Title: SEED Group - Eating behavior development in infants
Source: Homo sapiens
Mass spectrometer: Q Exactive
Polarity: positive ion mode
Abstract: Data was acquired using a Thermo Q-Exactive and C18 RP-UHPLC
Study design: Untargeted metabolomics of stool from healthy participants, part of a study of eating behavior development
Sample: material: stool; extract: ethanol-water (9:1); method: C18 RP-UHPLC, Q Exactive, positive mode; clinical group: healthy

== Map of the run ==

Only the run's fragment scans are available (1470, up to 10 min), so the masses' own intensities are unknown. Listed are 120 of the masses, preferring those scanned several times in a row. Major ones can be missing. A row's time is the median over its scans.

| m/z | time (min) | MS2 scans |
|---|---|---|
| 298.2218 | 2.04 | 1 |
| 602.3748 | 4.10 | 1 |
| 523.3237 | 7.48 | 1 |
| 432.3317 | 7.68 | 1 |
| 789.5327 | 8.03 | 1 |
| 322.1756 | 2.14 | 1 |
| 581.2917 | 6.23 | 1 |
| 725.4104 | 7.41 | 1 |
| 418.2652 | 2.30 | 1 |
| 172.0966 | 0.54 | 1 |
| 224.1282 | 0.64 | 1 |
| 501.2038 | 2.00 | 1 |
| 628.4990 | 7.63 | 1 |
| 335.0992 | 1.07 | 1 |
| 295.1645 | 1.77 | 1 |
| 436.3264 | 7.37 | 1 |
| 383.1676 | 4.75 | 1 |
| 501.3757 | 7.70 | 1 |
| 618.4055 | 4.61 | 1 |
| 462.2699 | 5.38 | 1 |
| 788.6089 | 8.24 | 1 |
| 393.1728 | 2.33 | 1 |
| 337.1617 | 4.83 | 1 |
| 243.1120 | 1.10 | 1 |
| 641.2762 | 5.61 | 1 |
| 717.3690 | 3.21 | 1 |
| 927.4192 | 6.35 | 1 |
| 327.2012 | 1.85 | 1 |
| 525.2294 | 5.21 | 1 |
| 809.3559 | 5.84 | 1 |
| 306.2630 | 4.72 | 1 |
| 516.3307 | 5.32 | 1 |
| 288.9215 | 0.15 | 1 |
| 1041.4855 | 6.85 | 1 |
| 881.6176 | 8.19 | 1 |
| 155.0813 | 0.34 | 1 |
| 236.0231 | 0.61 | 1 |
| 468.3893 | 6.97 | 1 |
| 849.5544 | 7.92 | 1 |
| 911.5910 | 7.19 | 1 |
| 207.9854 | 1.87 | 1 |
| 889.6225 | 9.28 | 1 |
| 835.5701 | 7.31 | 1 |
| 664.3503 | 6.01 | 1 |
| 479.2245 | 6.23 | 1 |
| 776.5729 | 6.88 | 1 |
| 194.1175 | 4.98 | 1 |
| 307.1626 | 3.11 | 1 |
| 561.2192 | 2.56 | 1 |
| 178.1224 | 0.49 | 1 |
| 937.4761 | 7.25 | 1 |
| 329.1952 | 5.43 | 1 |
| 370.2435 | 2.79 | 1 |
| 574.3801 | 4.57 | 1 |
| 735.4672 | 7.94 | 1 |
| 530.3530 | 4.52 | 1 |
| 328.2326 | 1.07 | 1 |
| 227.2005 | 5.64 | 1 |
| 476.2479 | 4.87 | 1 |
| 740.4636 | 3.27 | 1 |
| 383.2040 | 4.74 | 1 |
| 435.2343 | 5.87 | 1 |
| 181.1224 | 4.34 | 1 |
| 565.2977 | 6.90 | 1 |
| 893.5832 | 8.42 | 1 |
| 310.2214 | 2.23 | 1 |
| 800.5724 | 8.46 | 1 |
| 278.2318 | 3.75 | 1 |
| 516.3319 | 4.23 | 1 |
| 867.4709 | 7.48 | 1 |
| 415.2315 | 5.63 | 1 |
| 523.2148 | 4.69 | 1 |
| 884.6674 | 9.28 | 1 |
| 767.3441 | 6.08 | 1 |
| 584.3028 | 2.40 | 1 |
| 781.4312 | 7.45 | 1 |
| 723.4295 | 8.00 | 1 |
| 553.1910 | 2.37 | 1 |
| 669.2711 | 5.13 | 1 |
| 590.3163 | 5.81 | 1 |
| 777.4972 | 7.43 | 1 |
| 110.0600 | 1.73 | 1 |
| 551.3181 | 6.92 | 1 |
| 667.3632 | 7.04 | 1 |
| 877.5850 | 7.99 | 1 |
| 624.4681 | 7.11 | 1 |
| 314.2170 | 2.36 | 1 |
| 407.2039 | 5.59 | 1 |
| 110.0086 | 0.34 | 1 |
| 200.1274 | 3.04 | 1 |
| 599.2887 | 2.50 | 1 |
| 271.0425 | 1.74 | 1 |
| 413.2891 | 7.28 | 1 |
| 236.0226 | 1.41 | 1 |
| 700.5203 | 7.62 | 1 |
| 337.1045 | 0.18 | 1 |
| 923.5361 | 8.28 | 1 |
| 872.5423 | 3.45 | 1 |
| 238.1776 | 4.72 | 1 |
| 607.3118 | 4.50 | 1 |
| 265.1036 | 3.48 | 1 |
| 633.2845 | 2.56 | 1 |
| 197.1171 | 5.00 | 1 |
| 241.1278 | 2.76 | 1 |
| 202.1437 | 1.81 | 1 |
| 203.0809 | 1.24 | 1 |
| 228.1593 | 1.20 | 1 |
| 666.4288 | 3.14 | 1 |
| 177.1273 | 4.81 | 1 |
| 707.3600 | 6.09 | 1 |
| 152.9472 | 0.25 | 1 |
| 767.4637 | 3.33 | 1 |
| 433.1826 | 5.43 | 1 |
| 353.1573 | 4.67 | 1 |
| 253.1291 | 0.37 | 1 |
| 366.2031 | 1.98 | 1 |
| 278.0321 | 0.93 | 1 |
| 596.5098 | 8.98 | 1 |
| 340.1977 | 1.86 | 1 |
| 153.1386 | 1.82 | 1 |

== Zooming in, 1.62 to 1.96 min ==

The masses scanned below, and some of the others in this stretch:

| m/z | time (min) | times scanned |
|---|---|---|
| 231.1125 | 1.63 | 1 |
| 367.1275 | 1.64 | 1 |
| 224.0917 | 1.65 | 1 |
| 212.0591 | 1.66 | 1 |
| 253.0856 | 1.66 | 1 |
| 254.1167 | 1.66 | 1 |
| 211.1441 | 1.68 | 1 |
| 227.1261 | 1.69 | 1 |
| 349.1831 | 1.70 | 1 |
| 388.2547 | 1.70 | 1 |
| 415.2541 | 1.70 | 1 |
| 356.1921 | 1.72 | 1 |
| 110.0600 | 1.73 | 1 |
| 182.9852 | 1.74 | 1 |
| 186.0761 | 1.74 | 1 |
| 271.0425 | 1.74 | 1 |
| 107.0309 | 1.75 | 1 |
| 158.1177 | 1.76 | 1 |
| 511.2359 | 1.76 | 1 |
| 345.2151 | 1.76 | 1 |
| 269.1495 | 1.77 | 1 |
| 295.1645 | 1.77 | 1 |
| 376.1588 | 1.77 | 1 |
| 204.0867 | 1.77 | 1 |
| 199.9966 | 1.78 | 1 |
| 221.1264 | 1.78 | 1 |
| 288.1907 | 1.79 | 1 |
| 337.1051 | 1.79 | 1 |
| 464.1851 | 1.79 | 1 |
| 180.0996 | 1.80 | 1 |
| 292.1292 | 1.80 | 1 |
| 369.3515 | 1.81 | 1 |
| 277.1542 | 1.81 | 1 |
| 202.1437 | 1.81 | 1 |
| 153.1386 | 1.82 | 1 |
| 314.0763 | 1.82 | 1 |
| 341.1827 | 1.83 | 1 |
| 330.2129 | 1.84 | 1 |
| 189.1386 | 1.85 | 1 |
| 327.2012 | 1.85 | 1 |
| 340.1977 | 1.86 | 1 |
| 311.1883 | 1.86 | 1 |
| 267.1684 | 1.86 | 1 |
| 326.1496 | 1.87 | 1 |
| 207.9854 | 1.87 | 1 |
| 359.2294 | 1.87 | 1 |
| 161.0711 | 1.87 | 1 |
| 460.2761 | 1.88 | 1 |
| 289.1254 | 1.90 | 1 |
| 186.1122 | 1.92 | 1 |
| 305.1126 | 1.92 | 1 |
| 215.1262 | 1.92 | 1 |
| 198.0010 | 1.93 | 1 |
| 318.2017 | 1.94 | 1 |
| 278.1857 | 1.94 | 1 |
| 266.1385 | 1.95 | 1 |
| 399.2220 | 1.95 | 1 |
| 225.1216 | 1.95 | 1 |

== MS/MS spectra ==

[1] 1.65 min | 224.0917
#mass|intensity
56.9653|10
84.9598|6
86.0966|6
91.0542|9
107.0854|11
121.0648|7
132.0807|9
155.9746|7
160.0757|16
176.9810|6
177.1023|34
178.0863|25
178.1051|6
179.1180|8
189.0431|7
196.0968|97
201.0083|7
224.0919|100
Ion formula C11H14NO4+; adduct and structure open.
Fragment ions: 91.0542 C7H7+ | 107.0854 C8H11+ | 121.0648 C8H9O+ | 132.0807 C9H10N+ loss of C2H4O4 | 160.0757 C10H10NO+ loss of CH2O2 + H2O | 178.0863 C10H12NO2+ loss of CH2O2 | 196.0968 C10H14NO3+ loss of CO | 224.0919 C11H14NO4+ (precursor)

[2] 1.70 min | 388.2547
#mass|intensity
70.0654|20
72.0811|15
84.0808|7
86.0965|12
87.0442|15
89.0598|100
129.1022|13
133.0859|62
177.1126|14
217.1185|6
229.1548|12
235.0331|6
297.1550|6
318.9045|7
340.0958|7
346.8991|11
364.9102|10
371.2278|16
Ion formula C16H38NO9+; adduct and structure open. Class: Organooxygen compounds.
Fragment ions: 87.0442 C4H7O2+ | 89.0598 C4H9O2+ | 177.1126 C8H17O4+ | 371.2278 C16H35O9+ loss of NH3

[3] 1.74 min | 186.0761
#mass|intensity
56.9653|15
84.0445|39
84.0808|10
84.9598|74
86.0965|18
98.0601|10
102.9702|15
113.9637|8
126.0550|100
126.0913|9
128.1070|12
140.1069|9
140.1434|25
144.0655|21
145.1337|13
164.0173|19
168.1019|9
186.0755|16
Ion formula C8H12NO4+; adduct and structure open.
Fragment ions: 84.0445 C4H6NO+ | 84.0808 C5H10N+ | 86.0965 C5H12N+ loss of C3O4 | 98.0601 C5H8NO+ loss of C3H4O3 | 126.0550 C6H8NO2+ loss of C2H4O2 | 144.0655 C6H10NO3+ loss of C2H2O | 186.0755 C8H12NO4+ (precursor)
Ranked candidates for C8H13NO5 [M+H-H2O]+: CC(=O)NC1C2OCC(O2)C(O)C1O, p=16% | not listed, p=84%

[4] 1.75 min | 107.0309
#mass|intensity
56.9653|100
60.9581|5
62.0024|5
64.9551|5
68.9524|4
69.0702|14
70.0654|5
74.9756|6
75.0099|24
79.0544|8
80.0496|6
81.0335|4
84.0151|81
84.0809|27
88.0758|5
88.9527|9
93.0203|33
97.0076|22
Unassigned.

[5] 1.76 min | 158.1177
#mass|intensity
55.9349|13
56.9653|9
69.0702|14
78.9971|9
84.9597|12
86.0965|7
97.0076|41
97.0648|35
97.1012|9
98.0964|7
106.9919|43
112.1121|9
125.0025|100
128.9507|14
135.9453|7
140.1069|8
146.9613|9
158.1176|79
Ion formula C8H16NO2+; adduct and structure open. A better scan would help confirm this. Much of the strong signal is not assigned to this ion.

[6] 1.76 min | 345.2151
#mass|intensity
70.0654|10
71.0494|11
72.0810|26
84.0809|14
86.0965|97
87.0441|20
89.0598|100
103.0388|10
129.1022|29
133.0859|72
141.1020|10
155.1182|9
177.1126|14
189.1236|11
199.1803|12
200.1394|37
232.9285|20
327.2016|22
C15H29N4O5+; most likely C15H28N4O5 as [M+H]+. No structure assigned.
Fragment ions: 70.0654 C4H8N+ | 71.0494 C4H7O+ | 72.0810 C4H10N+ | 84.0809 C5H10N+ | 86.0965 C5H12N+ | 87.0441 C4H7O2+ | 89.0598 C4H9O2+ | 103.0388 C4H7O3+ | 129.1022 C6H13N2O+ | 141.1020 C7H13N2O+ | 155.1182 C8H15N2O+ | 189.1236 C8H17N2O3+ | 199.1803 C11H23N2O+ | 200.1394 C9H18N3O2+ | 327.2016 C15H27N4O4+ loss of H2O

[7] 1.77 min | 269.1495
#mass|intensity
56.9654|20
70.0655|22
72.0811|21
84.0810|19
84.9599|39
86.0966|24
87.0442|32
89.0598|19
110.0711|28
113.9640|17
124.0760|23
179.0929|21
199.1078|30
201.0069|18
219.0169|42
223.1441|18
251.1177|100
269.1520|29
Best ion formula, uncertain: C13H21N2O4+.

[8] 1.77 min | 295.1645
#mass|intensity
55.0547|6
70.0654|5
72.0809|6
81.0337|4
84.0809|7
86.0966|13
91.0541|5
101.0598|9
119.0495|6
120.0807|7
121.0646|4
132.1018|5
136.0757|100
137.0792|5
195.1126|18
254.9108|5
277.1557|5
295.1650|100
Formula C15H22N2O4, ion [M+H]+. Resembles H-Tyr-Leu-OH (O=C(O)C(CC(C)C)NC(=O)C(N)Cc1ccc(O)cc1) but not peak for peak; possibly an isomer. The spectrum does not separate it from H-Tyr-Ile-OH (CCC(C)C(NC(=O)C(N)Cc1ccc(O)cc1)C(=O)O). Class: Organic acids and derivatives / Carboxylic acids and derivatives.
Fragment ions: 70.0654 C4H8N+ | 72.0809 C4H10N+ | 84.0809 C5H10N+ | 86.0966 C5H12N+ | 91.0541 C7H7+ | 119.0495 C8H7O+ | 120.0807 C8H10N+ | 121.0646 C8H9O+ | 132.1018 C6H14NO2+ | 136.0757 C8H10NO+ | 295.1650 C15H23N2O4+ (precursor)

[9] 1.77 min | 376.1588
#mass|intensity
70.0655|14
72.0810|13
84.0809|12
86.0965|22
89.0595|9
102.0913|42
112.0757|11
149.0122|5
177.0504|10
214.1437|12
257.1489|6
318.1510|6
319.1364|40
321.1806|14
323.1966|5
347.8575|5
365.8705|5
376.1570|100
By mass alone: 89.0595 C4H9O2+, 86.0965 C5H12N+, 84.0809 C5H10N+, 72.0810 C4H10N+, 70.0655 C4H8N+.

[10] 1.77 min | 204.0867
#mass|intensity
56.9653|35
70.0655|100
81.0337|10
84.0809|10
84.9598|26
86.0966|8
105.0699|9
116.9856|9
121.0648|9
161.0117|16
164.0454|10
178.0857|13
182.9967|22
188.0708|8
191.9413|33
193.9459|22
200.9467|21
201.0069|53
Ion formula C8H14NO5+; adduct and structure open. A better scan would help confirm this. Much of the strong signal is not assigned to this ion.

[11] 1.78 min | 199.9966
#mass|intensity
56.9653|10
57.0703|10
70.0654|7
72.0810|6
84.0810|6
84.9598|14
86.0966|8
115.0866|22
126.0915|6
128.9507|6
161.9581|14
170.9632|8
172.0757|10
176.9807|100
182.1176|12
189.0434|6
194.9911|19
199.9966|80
Likely inorganic or metal-containing ion.

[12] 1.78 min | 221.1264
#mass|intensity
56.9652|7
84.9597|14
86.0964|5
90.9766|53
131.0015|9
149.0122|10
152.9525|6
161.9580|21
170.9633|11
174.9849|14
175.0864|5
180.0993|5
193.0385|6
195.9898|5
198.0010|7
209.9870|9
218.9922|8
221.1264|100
By mass alone: 86.0964 C5H12N+.

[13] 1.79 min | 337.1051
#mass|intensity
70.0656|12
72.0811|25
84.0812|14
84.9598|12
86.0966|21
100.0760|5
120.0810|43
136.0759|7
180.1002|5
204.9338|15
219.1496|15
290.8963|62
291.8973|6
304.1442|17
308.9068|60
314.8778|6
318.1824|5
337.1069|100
By mass alone: 136.0759 C8H10NO+, 120.0810 C8H10N+, 100.0760 C5H10NO+, 86.0966 C5H12N+, 84.0812 C5H10N+, 72.0811 C4H10N+, 70.0656 C4H8N+.

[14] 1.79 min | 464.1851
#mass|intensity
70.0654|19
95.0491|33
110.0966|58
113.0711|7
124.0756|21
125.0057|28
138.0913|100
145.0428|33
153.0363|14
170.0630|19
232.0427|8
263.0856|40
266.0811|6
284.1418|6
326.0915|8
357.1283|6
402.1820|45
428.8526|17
Best ion formula, uncertain: C22H30N3O6S+.
Fragment ions: 70.0654 C4H8N+ | 95.0491 C6H7O+ | 110.0966 C7H12N+ | 113.0711 C5H9N2O+ | 124.0756 C7H10NO+ | 125.0057 C6H5OS+ | 138.0913 C8H12NO+ | 145.0428 C5H9N2OS+ | 153.0363 C8H9OS+ | 170.0630 C8H12NOS+ | 232.0427 C12H10NO2S+ | 263.0856 C13H15N2O2S+ | 284.1418 C13H22N3O2S+ | 357.1283 C19H21N2O3S+

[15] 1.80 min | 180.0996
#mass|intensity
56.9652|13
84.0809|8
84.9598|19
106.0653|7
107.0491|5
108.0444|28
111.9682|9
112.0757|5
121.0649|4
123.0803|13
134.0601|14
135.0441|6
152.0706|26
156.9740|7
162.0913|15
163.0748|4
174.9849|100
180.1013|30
Ion formula C8H15NNaO2+; adduct and structure open. Another ion of the same compound would help confirm this.

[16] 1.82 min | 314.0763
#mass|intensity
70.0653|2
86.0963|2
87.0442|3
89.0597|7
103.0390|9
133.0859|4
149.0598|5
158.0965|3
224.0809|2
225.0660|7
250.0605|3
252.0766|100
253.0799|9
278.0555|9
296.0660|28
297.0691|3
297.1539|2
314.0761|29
C15H12N3O5+; most likely C15H11N3O5 as [M+H]+. No structure assigned.
Fragment ions: 149.0598 C9H9O2+ | 225.0660 C13H9N2O2+ loss of C2H3NO3 | 252.0766 C14H10N3O2+ loss of CH2O3 | 278.0555 C15H8N3O3+ loss of 2 H2O | 296.0660 C15H10N3O4+ loss of H2O | 314.0761 C15H12N3O5+ (precursor)

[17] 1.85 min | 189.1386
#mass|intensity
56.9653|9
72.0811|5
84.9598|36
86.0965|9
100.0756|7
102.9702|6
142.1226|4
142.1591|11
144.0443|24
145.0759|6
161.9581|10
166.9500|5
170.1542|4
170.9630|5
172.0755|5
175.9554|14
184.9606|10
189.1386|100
By mass alone: 145.0759 C9H9N2+.

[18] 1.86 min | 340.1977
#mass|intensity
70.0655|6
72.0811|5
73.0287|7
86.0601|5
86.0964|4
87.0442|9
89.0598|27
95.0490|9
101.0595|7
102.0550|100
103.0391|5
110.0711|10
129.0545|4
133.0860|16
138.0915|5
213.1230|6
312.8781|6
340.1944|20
C14H30NO8+; most likely C14H29NO8 as [M+H]+. No structure assigned. Class: Carboxylic acids and derivatives.
Fragment ions: 70.0655 C4H8N+ | 72.0811 C4H10N+ | 73.0287 C3H5O2+ | 86.0601 C4H8NO+ | 86.0964 C5H12N+ | 87.0442 C4H7O2+ | 89.0598 C4H9O2+ | 95.0490 C6H7O+ | 101.0595 C5H9O2+ | 102.0550 C4H8NO2+ | 103.0391 C4H7O3+ | 129.0545 C6H9O3+ | 138.0915 C8H12NO+ | 340.1944 C14H30NO8+ (precursor)

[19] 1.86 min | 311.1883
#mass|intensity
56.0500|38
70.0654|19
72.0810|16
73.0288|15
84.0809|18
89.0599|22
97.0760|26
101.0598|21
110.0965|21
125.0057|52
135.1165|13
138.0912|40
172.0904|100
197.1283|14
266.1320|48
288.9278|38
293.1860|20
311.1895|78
By mass alone: 135.1165 C10H15+, 110.0965 C7H12N+, 101.0598 C5H9O2+, 97.0760 C5H9N2+, 89.0599 C4H9O2+, 84.0809 C5H10N+, 73.0288 C3H5O2+, 72.0810 C4H10N+, 70.0654 C4H8N+, 56.0500 C3H6N+.

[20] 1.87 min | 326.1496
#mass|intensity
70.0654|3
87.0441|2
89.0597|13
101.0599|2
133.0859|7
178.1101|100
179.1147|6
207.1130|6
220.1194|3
Best ion formula, uncertain: C18H20N3O3+.
Fragment ions: 178.1101 C10H14N2O+• | 207.1130 C11H15N2O2+

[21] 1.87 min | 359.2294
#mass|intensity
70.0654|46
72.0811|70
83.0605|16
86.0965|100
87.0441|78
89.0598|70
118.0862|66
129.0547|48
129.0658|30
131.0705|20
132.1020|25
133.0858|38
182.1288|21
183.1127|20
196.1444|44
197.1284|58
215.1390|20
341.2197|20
C16H31N4O5+; most likely C16H30N4O5 as [M+H]+. No structure assigned.
Fragment ions: 70.0654 C4H8N+ | 72.0811 C4H10N+ | 83.0605 C4H7N2+ | 86.0965 C5H12N+ | 87.0441 C4H7O2+ | 89.0598 C4H9O2+ | 118.0862 C5H12NO2+ | 129.0547 C6H9O3+ | 129.0658 C5H9N2O2+ | 131.0705 C6H11O3+ | 132.1020 C6H14NO2+ | 182.1288 C9H16N3O+ | 183.1127 C9H15N2O2+ | 196.1444 C10H18N3O+ | 197.1284 C10H17N2O2+ | 215.1390 C10H19N2O3+ | 341.2197 C16H29N4O4+ loss of H2O

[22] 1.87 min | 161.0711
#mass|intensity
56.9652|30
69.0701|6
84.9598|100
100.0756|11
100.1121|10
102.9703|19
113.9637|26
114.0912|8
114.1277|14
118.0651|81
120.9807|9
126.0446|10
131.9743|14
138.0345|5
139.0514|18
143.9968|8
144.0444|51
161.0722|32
Best ion formula, uncertain: C9H9N2O+. Much of the strong signal is not assigned to this ion.

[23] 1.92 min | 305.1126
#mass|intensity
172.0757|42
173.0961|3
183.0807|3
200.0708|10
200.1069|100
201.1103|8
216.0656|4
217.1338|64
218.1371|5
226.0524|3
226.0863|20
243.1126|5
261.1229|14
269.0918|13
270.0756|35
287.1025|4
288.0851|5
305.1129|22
Ion formula C15H17N2O5+; adduct and structure open.
Fragment ions: 172.0757 C11H10NO+ | 200.0708 C12H10NO2+ | 200.1069 C13H14NO+ | 217.1338 C13H17N2O+ loss of C2O4 | 226.0863 C14H12NO2+ loss of CH5NO3 | 243.1126 C14H15N2O2+ loss of CH2O3 | 261.1229 C14H17N2O3+ loss of CO2 | 269.0918 C15H13N2O3+ loss of 2 H2O | 270.0756 C15H12NO4+ loss of H2O + NH3 | 288.0851 C15H14NO5+ loss of NH3 | 305.1129 C15H17N2O5+ (precursor)

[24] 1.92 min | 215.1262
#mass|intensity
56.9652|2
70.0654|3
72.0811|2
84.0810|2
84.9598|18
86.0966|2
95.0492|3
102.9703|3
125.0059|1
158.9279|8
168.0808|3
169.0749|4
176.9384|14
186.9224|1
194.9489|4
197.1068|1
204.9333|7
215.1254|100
Likely inorganic or metal-containing ion. A better scan would help confirm this.

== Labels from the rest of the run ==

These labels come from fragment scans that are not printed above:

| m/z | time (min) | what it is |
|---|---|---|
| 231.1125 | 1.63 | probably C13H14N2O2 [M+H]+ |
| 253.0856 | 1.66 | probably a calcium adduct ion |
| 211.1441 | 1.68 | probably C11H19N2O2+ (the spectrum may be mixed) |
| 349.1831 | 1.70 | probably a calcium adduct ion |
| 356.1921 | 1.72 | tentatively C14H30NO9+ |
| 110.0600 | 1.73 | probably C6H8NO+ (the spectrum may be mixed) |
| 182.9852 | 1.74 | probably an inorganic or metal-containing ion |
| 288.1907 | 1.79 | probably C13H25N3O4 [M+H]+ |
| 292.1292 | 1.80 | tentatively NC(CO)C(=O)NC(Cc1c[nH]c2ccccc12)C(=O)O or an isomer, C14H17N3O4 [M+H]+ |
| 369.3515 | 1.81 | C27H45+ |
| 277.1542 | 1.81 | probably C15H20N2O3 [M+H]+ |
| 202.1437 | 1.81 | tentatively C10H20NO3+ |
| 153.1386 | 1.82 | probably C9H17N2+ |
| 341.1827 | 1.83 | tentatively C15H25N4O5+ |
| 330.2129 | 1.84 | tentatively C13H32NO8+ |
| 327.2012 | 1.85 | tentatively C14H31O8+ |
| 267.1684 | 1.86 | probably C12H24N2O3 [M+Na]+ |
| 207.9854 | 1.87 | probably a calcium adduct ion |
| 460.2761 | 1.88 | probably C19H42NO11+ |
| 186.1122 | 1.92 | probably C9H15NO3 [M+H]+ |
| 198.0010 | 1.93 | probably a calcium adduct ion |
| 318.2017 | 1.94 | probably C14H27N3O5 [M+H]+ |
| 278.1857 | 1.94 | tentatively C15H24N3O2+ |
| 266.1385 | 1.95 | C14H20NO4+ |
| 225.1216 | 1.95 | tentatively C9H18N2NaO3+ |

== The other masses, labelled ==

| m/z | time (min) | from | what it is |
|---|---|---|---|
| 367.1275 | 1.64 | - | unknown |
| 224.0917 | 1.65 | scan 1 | C11H14NO4+ |
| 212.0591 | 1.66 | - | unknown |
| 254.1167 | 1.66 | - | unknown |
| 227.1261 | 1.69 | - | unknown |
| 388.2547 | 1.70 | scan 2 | C16H38NO9+ |
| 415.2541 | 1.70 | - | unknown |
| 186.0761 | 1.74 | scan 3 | C8H12NO4+ |
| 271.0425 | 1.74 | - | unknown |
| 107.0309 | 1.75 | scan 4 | unknown |
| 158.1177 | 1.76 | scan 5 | probably C8H16NO2+ (the spectrum may be mixed) |
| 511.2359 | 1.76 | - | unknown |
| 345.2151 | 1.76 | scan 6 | probably C15H28N4O5 [M+H]+ |
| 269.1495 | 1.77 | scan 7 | tentatively C13H21N2O4+ |
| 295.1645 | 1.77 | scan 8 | tentatively H-Tyr-Leu-OH or an isomer, C15H22N2O4 [M+H]+ |
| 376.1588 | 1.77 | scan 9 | unknown |
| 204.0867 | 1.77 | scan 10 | probably C8H14NO5+ (the spectrum may be mixed) |
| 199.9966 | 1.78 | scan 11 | probably an inorganic or metal-containing ion |
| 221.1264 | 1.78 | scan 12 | unknown |
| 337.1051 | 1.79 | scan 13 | unknown |
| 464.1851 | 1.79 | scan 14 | tentatively C22H30N3O6S+ |
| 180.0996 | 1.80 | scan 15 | probably C8H15NNaO2+ |
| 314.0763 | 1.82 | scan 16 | probably C15H11N3O5 [M+H]+ |
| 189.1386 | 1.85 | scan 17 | unknown |
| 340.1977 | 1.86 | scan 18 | probably C14H29NO8 [M+H]+ |
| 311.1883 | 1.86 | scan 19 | unknown |
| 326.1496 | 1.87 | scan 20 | tentatively C18H20N3O3+ |
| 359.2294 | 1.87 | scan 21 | probably C16H30N4O5 [M+H]+ |
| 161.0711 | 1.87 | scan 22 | tentatively C9H9N2O+ (the spectrum may be mixed) |
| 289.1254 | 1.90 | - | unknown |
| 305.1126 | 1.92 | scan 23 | C15H17N2O5+ |
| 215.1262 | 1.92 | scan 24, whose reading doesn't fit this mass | unknown |
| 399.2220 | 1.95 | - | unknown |